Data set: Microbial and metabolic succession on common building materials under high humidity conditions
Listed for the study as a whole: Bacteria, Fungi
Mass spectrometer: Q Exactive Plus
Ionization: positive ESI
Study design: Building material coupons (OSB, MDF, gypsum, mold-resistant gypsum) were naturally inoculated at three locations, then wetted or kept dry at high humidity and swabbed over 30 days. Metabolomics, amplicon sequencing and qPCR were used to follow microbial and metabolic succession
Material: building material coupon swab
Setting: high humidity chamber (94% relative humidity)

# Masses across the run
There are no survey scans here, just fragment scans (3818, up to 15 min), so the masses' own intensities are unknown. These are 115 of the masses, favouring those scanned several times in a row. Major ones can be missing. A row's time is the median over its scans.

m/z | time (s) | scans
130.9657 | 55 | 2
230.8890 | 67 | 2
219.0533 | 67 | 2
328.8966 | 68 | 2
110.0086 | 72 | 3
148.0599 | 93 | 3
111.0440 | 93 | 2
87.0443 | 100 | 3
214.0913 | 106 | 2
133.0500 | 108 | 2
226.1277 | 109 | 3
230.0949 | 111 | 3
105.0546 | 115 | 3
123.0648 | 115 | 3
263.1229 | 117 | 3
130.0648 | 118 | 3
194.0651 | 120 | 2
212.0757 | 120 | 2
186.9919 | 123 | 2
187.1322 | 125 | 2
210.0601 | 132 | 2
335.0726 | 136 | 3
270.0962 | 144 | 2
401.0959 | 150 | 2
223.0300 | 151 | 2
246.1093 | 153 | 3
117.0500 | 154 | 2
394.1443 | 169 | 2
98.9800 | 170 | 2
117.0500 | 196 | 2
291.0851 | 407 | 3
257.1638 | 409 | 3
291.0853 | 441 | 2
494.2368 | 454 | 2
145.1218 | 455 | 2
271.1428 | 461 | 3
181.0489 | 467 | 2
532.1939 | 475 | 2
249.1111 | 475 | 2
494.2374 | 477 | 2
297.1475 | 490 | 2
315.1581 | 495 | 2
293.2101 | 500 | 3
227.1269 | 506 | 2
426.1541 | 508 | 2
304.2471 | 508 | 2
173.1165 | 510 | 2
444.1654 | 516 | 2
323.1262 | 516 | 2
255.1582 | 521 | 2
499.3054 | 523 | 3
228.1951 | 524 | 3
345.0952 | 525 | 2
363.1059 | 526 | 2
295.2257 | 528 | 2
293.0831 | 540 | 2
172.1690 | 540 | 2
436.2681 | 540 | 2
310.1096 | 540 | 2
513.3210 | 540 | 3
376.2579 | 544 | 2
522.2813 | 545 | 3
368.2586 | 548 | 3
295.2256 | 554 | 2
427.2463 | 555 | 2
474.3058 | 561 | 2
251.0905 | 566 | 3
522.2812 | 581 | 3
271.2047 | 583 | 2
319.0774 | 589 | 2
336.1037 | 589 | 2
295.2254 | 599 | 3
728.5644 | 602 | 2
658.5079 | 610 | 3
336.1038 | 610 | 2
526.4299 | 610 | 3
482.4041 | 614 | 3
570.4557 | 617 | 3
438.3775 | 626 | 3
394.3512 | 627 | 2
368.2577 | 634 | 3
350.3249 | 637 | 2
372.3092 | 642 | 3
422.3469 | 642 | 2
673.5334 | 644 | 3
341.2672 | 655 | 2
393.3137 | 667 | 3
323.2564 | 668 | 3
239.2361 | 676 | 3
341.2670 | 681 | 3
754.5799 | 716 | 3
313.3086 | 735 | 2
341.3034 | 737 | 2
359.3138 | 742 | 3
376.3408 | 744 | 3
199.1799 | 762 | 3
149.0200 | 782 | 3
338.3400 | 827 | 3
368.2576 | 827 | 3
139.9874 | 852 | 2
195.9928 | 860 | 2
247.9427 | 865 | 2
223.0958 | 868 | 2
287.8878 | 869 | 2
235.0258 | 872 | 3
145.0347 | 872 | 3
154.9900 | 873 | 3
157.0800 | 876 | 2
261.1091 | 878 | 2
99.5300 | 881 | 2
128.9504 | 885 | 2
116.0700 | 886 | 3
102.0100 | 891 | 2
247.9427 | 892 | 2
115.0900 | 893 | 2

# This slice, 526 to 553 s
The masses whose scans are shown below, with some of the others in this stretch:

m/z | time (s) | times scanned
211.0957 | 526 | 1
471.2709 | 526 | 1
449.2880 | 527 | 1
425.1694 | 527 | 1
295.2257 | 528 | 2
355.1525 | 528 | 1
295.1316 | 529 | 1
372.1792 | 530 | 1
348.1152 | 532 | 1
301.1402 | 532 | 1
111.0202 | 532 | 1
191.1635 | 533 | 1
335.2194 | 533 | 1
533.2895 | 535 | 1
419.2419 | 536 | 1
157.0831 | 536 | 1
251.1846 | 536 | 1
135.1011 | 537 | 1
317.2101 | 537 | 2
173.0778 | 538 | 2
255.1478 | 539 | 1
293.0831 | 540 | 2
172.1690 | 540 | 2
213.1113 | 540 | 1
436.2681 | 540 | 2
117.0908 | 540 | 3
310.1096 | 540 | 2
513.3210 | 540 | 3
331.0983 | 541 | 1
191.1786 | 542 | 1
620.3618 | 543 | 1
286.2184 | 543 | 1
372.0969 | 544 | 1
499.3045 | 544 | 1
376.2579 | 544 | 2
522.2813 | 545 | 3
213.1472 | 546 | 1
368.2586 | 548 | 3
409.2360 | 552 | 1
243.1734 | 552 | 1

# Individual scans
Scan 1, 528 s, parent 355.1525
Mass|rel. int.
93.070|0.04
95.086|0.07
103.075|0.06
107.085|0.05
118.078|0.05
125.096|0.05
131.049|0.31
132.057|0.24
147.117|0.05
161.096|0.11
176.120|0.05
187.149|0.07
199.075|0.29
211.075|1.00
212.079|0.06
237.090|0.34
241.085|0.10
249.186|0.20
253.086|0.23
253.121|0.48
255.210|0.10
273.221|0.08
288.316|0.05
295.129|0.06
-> Ion formula C21H23O5+; adduct and structure open.
Assigned peaks:
93.070: C7H9+
95.086: C7H11+
103.075: C5H11O2+
107.085: C8H11+
125.096: C8H13O+
131.049: C9H7O+
132.057: C9H8O+•
147.117: C11H15+
161.096: C11H13O+
187.149: C14H19+
199.075: C13H11O2+
211.075: C14H11O2+
237.090: C16H13O2+
241.085: C15H13O3+
253.086: C16H13O3+
253.121: C17H17O2+

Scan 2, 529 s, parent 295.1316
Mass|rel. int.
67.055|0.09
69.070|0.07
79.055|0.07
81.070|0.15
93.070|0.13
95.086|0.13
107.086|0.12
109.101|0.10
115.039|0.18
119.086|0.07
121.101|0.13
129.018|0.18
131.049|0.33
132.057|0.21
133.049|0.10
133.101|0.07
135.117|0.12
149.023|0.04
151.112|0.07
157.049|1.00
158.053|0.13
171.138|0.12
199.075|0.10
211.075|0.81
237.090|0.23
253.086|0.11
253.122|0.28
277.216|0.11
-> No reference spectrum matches. Ranked ion formulas (unconfirmed): C11H23N2O5S+, score 0.33. Precursor loses C2H2O to 253.122, C3H6 to 253.086. Small ions: 135.117 C10H15+, 133.101 C10H13+, 121.101 C9H13+, 119.086 C9H11+, 115.039 C5H7O3+, 109.101 C8H13+, 107.086 C8H11+, 95.086 C7H11+, 93.070 C7H9+, 81.070 C6H9+, 79.055 C6H7+, 69.070 C5H9+, 67.055 C5H7+.

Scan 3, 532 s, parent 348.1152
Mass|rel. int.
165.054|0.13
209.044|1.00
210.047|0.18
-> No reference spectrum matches. No formula scored well.

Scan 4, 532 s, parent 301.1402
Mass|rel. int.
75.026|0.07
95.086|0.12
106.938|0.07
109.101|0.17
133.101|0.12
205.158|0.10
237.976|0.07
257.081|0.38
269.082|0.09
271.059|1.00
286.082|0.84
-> Ion formula C16H22NaO4+; adduct and structure open. This scan alone may not settle the call.

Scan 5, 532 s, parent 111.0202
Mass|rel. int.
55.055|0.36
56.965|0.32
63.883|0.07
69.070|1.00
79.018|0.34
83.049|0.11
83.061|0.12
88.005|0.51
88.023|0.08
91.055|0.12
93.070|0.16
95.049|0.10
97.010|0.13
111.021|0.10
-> Tentative composition C4H8KO+. This ion alone may not settle the call. Much of the strong signal is not assigned to this ion.

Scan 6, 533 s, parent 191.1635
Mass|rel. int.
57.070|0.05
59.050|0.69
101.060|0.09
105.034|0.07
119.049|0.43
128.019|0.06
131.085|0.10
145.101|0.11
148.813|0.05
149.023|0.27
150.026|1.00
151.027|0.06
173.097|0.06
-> Tentative composition C10H23O3+. Much of the strong signal is not assigned to this ion.

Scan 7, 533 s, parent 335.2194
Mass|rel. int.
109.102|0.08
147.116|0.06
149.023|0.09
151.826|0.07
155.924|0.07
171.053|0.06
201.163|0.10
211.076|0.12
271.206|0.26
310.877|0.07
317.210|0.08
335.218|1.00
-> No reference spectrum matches. No formula scored well. Precursor loses H2O to 317.210, CH2O2 + H2O to 271.206. Small ions: 147.116 C11H15+, 109.102 C8H13+.

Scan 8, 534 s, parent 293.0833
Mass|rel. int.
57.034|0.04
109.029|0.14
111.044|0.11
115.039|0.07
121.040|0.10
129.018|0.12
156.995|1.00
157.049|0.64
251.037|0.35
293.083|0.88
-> [M+H]+ of C15H16O4S, probably 4-((4-Isopropoxyphenyl)sulfonyl)phenol, CC(C)Oc1ccc(S(=O)(=O)c2ccc(O)cc2)cc1. Likely class: Benzene and substituted derivatives.
Candidates for C15H16O4S [M+H]+, with the chance of each:
0.85 4-((4-Isopropoxyphenyl)sulfonyl)phenol, CC(C)Oc1ccc(S(=O)(=O)c2ccc(O)cc2)cc1
0.15 something else
Assigned peaks:
57.034: C3H5O+
109.029: C6H5O2+
111.044: C6H7O2+
115.039: C5H7O3+
129.018: C5H5O4+
156.995: C6H5O3S+ from *S(=O)(=O)c1ccc(O)cc1
157.049: C7H9O4+
251.037: C12H11O4S+ loss of C3H6
293.083: C15H17O4S+ precursor

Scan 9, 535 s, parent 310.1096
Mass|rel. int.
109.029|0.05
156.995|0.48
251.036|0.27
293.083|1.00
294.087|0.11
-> Appears at about the same time as scan 8, and together they fit one molecule, C15H16O4S, as [M+H]+ there and [M+NH4]+ here. Tentatively 4-((4-Isopropoxyphenyl)sulfonyl)phenol, CC(C)Oc1ccc(S(=O)(=O)c2ccc(O)cc2)cc1 (C15H16O4S, [M+NH4]+). Likely class: Benzene and substituted derivatives.
Candidates for C15H16O4S [M+NH4]+, with the chance of each:
0.60 4-((4-Isopropoxyphenyl)sulfonyl)phenol, CC(C)Oc1ccc(S(=O)(=O)c2ccc(O)cc2)cc1
0.40 something else
Assigned peaks:
109.029: C6H5O2+
156.995: C6H5O3S+
251.036: C12H11O4S+ loss of C3H9N
293.083: C15H17O4S+ loss of NH3

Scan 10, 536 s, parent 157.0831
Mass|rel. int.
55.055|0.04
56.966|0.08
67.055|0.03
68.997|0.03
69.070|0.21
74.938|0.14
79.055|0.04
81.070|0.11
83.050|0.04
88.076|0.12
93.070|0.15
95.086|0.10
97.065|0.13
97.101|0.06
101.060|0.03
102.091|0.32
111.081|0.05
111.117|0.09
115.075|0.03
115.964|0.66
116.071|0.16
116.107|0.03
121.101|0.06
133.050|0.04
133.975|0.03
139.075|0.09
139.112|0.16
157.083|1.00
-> Tentative composition C6H14NaO3+. This ion alone may not settle the call. Much of the strong signal is not assigned to this ion.

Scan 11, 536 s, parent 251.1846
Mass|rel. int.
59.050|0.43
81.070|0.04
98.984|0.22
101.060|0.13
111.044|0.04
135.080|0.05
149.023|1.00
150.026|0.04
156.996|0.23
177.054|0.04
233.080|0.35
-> Tentative composition C12H27O5+. This spectrum alone may not be enough to confirm it. Much of the strong signal is not assigned to this ion.

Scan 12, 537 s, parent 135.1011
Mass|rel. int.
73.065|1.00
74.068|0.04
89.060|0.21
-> [M+H]+ of C6H14O3, probably 2-(2-Ethoxyethoxy)ethanol, CCOCCOCCO. Likely class: Organooxygen compounds.
Candidates for C6H14O3 [M+H]+, with the chance of each:
0.80 2-(2-Ethoxyethoxy)ethanol, CCOCCOCCO
0.20 something else
Assigned peaks:
73.065: C4H9O+ from *CCOCC
89.060: C4H9O2+ loss of C2H6O

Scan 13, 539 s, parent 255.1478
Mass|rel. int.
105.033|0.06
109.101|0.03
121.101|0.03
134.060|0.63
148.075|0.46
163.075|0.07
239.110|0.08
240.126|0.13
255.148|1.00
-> Tentative composition C16H19N2O+.
Candidates for C16H18N2O [M+H]+, with the chance of each:
0.48 N,N-dimethyl-4-[4-(methylamino)benzoyl]aniline, CNc1ccc(C(=O)c2ccc(N(C)C)cc2)cc1
0.52 something else
Assigned peaks:
105.033: C7H5O+
109.101: C8H13+
121.101: C9H13+
134.060: C8H8NO+
148.075: C9H10NO+
240.126: C15H16N2O+•
255.148: C16H19N2O+ precursor

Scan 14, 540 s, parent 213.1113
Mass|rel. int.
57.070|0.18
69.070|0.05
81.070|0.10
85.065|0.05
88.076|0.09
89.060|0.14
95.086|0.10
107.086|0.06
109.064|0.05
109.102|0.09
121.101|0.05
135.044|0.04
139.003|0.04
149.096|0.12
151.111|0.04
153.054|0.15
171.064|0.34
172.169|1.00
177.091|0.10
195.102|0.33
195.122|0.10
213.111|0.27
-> Tentative composition C11H17O4+.
Assigned peaks:
57.070: C4H9+
69.070: C5H9+
81.070: C6H9+
85.065: C5H9O+
89.060: C4H9O2+
95.086: C7H11+
107.086: C8H11+
109.064: C7H9O+
109.102: C8H13+
121.101: C9H13+ loss of C2H4O4
135.044: C8H7O2+
149.096: C10H13O+ loss of CH2O2 + H2O
151.111: C10H15O+ loss of CH2O3
153.054: C8H9O3+ loss of C3H8O
171.064: C8H11O4+ loss of C3H6
177.091: C11H13O2+ loss of 2 H2O
195.102: C11H15O3+ loss of H2O
213.111: C11H17O4+ precursor

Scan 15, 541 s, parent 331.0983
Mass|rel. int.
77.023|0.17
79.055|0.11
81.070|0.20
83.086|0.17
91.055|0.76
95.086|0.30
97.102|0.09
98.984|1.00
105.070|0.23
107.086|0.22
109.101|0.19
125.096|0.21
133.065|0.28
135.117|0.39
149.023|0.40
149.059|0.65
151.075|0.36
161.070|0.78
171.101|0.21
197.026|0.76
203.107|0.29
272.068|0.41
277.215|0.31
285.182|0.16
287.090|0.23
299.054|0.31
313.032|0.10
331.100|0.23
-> Tentative composition C18H19O4S+.
Assigned peaks:
77.023: C2H5O3+
79.055: C6H7+
81.070: C6H9+
83.086: C6H11+
91.055: C7H7+
95.086: C7H11+
97.102: C7H13+
105.070: C8H9+
107.086: C8H11+
109.101: C8H13+
125.096: C8H13O+
133.065: C9H9O+
135.117: C10H15+
149.023: C8H5O3+
149.059: C9H9O2+
151.075: C9H11O2+
197.026: C9H9O3S+
203.107: C13H15O2+
331.100: C18H19O4S+ precursor

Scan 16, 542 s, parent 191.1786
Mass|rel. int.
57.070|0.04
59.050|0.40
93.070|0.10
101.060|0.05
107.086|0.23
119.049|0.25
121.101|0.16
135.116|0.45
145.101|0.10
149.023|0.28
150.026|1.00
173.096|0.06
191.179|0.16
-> Tentative composition C14H23+. This scan alone may not settle the call. Much of the strong signal is not assigned to this ion.

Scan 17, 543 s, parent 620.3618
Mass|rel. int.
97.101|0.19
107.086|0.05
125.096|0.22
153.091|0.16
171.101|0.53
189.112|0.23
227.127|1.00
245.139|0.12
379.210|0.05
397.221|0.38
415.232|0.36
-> Tentative composition C30H54NO12+.
Assigned peaks:
97.101: C7H13+
107.086: C8H11+
125.096: C8H13O+
153.091: C9H13O2+
171.101: C9H15O3+
189.112: C9H17O4+
227.127: C12H19O4+
245.139: C12H21O5+
397.221: C21H33O7+
415.232: C21H35O8+

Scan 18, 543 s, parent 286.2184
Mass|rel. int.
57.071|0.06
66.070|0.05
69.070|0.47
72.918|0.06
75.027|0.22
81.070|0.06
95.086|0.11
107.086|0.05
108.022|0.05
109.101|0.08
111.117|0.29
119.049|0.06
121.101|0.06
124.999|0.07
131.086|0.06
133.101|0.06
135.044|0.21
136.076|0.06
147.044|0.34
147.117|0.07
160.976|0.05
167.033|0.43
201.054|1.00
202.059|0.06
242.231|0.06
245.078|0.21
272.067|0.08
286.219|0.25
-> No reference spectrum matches. No formula scored well. Small ions: 136.076 C8H10NO+, 133.101 C10H13+, 131.086 C10H11+, 121.101 C9H13+, 111.117 C8H15+, 109.101 C8H13+, 107.086 C8H11+, 95.086 C7H11+, 81.070 C6H9+, 69.070 C5H9+, 57.071 C4H9+.

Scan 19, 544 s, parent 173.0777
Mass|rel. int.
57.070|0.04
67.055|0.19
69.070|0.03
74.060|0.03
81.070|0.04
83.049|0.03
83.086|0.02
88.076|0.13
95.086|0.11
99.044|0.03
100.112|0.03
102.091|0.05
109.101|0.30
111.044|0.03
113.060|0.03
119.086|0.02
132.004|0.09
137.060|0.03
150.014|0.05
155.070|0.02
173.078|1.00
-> Tentative composition C6H14NaO4+.

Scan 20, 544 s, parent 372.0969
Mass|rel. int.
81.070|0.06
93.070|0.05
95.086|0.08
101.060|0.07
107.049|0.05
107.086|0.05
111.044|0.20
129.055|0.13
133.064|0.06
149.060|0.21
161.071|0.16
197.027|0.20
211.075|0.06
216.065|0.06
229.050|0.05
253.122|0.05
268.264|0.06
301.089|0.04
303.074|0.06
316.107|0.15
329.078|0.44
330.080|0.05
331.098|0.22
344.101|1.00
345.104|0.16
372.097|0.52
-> Ion C21H14N3O4+, likely [M+H]+ of C21H13N3O4; structure open. This scan alone may not settle the call.
Candidates for C21H13N3O4 [M+H]+, with the chance of each:
0.07 CN1C(=O)C2(c3ccccc31)c1c(c3ccccc3oc1=O)OC(=N)C2C#N
0.05 Cc1cccc2c1NC(=O)C21C(C#N)=C(N)Oc2c1c(=O)oc1ccccc21
0.88 something else
Assigned peaks:
107.049: C7H7O+
229.050: C13H9O4+
316.107: C19H14N3O2+ loss of C2O2
329.078: C19H11N3O3+•
344.101: C20H14N3O3+ loss of CO
372.097: C21H14N3O4+ precursor

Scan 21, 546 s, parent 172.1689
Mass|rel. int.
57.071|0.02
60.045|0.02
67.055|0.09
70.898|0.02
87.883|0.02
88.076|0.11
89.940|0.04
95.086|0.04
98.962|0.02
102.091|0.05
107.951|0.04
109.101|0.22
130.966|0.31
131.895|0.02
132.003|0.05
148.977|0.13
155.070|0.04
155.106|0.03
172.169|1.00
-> Ion C10H22NO+, likely [M+H]+ of C10H21NO; structure open.

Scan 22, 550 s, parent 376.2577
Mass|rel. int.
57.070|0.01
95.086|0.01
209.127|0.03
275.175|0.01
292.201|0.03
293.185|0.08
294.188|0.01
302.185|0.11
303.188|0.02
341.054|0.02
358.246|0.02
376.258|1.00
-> [M+H]+ of C21H33N3O3, probably CC(C)(C)C(=O)Nc1cc(NC(=O)C(C)(C)C)cc(NC(=O)C(C)(C)C)c1. Likely class: Benzene and substituted derivatives.
Candidates for C21H33N3O3 [M+H]+, with the chance of each:
0.76 CC(C)(C)C(=O)Nc1cc(NC(=O)C(C)(C)C)cc(NC(=O)C(C)(C)C)c1
0.24 something else
Assigned peaks:
57.070: C4H9+ from *C(C)(C)C
95.086: C7H11+
209.127: C11H17N2O2+
275.175: C16H23N2O2+ from *c1cc(NC(=O)C(C)(C)C)cc(NC(=O)C(C)(C)C)c1
292.201: C16H26N3O2+ from *Nc1cc(NC(=O)C(C)(C)C)cc(NC(=O)C(C)(C)C)c1
293.185: C16H25N2O3+ loss of C5H9N
302.185: C17H24N3O2+ loss of C4H10O
376.258: C21H34N3O3+ precursor

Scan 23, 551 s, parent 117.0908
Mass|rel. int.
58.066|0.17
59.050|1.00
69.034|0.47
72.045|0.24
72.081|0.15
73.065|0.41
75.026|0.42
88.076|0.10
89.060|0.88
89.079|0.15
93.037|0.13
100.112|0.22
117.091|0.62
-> Tentative composition C6H13O2+. May be an in-source fragment.
Assigned peaks:
59.050: C3H7O+ loss of C3H6O
69.034: C4H5O+
73.065: C4H9O+ loss of C2H4O
89.060: C4H9O2+ loss of C2H4
117.091: C6H13O2+ precursor

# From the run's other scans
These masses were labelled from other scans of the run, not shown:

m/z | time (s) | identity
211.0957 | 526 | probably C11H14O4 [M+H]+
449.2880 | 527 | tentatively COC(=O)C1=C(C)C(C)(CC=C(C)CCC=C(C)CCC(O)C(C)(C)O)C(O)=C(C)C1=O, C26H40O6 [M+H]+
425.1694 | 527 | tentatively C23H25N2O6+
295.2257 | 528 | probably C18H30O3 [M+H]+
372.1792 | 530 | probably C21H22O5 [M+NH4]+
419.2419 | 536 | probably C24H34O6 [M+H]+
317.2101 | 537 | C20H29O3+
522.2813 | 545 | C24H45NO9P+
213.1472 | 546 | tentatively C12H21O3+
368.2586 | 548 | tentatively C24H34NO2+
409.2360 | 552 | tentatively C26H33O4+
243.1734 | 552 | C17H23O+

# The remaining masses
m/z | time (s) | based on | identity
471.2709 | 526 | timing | probably [M+Na]+ of the molecule that gives 449.2880 (C26H40O6)
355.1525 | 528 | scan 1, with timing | probably [M+H]+ of the molecule that gives 372.1792 (C21H22O5)
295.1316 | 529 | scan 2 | unknown
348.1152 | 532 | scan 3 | unknown
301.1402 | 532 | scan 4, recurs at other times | probably C16H22NaO4+ (perhaps background, or a peak's tail)
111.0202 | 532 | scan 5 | tentatively C4H8KO+ (the spectrum may be mixed)
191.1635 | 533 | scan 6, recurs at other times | tentatively C10H23O3+ (the spectrum may be mixed) (perhaps background, or a peak's tail)
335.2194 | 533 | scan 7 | unknown
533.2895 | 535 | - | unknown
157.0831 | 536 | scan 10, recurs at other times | tentatively C6H14NaO3+ (the spectrum may be mixed) (perhaps background, or a peak's tail)
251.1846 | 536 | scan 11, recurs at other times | tentatively C12H27O5+ (the spectrum may be mixed) (perhaps background, or a peak's tail)
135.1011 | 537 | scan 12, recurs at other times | likely 2-(2-Ethoxyethoxy)ethanol, C6H14O3 [M+H]+, usually a lab contaminant (perhaps background, or a peak's tail)
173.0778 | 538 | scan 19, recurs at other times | tentatively C6H14NaO4+ (perhaps background, or a peak's tail)
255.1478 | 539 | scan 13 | tentatively C16H19N2O+
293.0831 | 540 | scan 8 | likely 4-((4-Isopropoxyphenyl)sulfonyl)phenol, C15H16O4S [M+H]+, usually a lab contaminant
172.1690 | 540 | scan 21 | probably C10H21NO [M+H]+
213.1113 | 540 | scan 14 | tentatively C11H17O4+
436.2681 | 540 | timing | probably [M+NH4]+ of the molecule that gives 419.2419 (C24H34O6)
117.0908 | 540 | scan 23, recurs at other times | tentatively C6H13O2+ (perhaps background, or a peak's tail)
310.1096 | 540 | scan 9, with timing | probably [M+NH4]+ of the molecule that gives 293.0831 (likely 4-((4-Isopropoxyphenyl)sulfonyl)phenol), usually a lab contaminant
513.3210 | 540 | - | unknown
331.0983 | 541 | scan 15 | tentatively C18H19O4S+
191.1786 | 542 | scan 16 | tentatively C14H23+ (the spectrum may be mixed)
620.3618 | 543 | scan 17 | tentatively C30H54NO12+
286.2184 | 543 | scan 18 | unknown
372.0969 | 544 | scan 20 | probably C21H13N3O4 [M+H]+
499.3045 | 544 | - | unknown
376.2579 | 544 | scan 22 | likely CC(C)(C)C(=O)Nc1cc(NC(=O)C(C)(C)C)cc(NC(=O)C(C)(C)C)c1, C21H33N3O3 [M+H]+, usually a lab contaminant

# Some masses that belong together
- At 527 s, 2 masses probably come from one molecule, tentatively COC(=O)C1=C(C)C(C)(CC=C(C)CCC=C(C)CCC(O)C(C)(C)O)C(O)=C(C)C1=O (C26H40O6): 449.2880 [M+H]+ and 471.2709 [M+Na]+.
- At 530 s, 2 masses probably come from one molecule, C21H22O5: 372.1792 [M+NH4]+ and 355.1525 [M+H]+.
- At 536 s, 2 masses probably come from one molecule, C24H34O6: 419.2419 [M+H]+ and 436.2681 [M+NH4]+.
- At 540 s, 2 masses probably come from one molecule, likely 4-((4-Isopropoxyphenyl)sulfonyl)phenol (C15H16O4S), usually a lab contaminant: 293.0831 [M+H]+ and 310.1096 [M+NH4]+.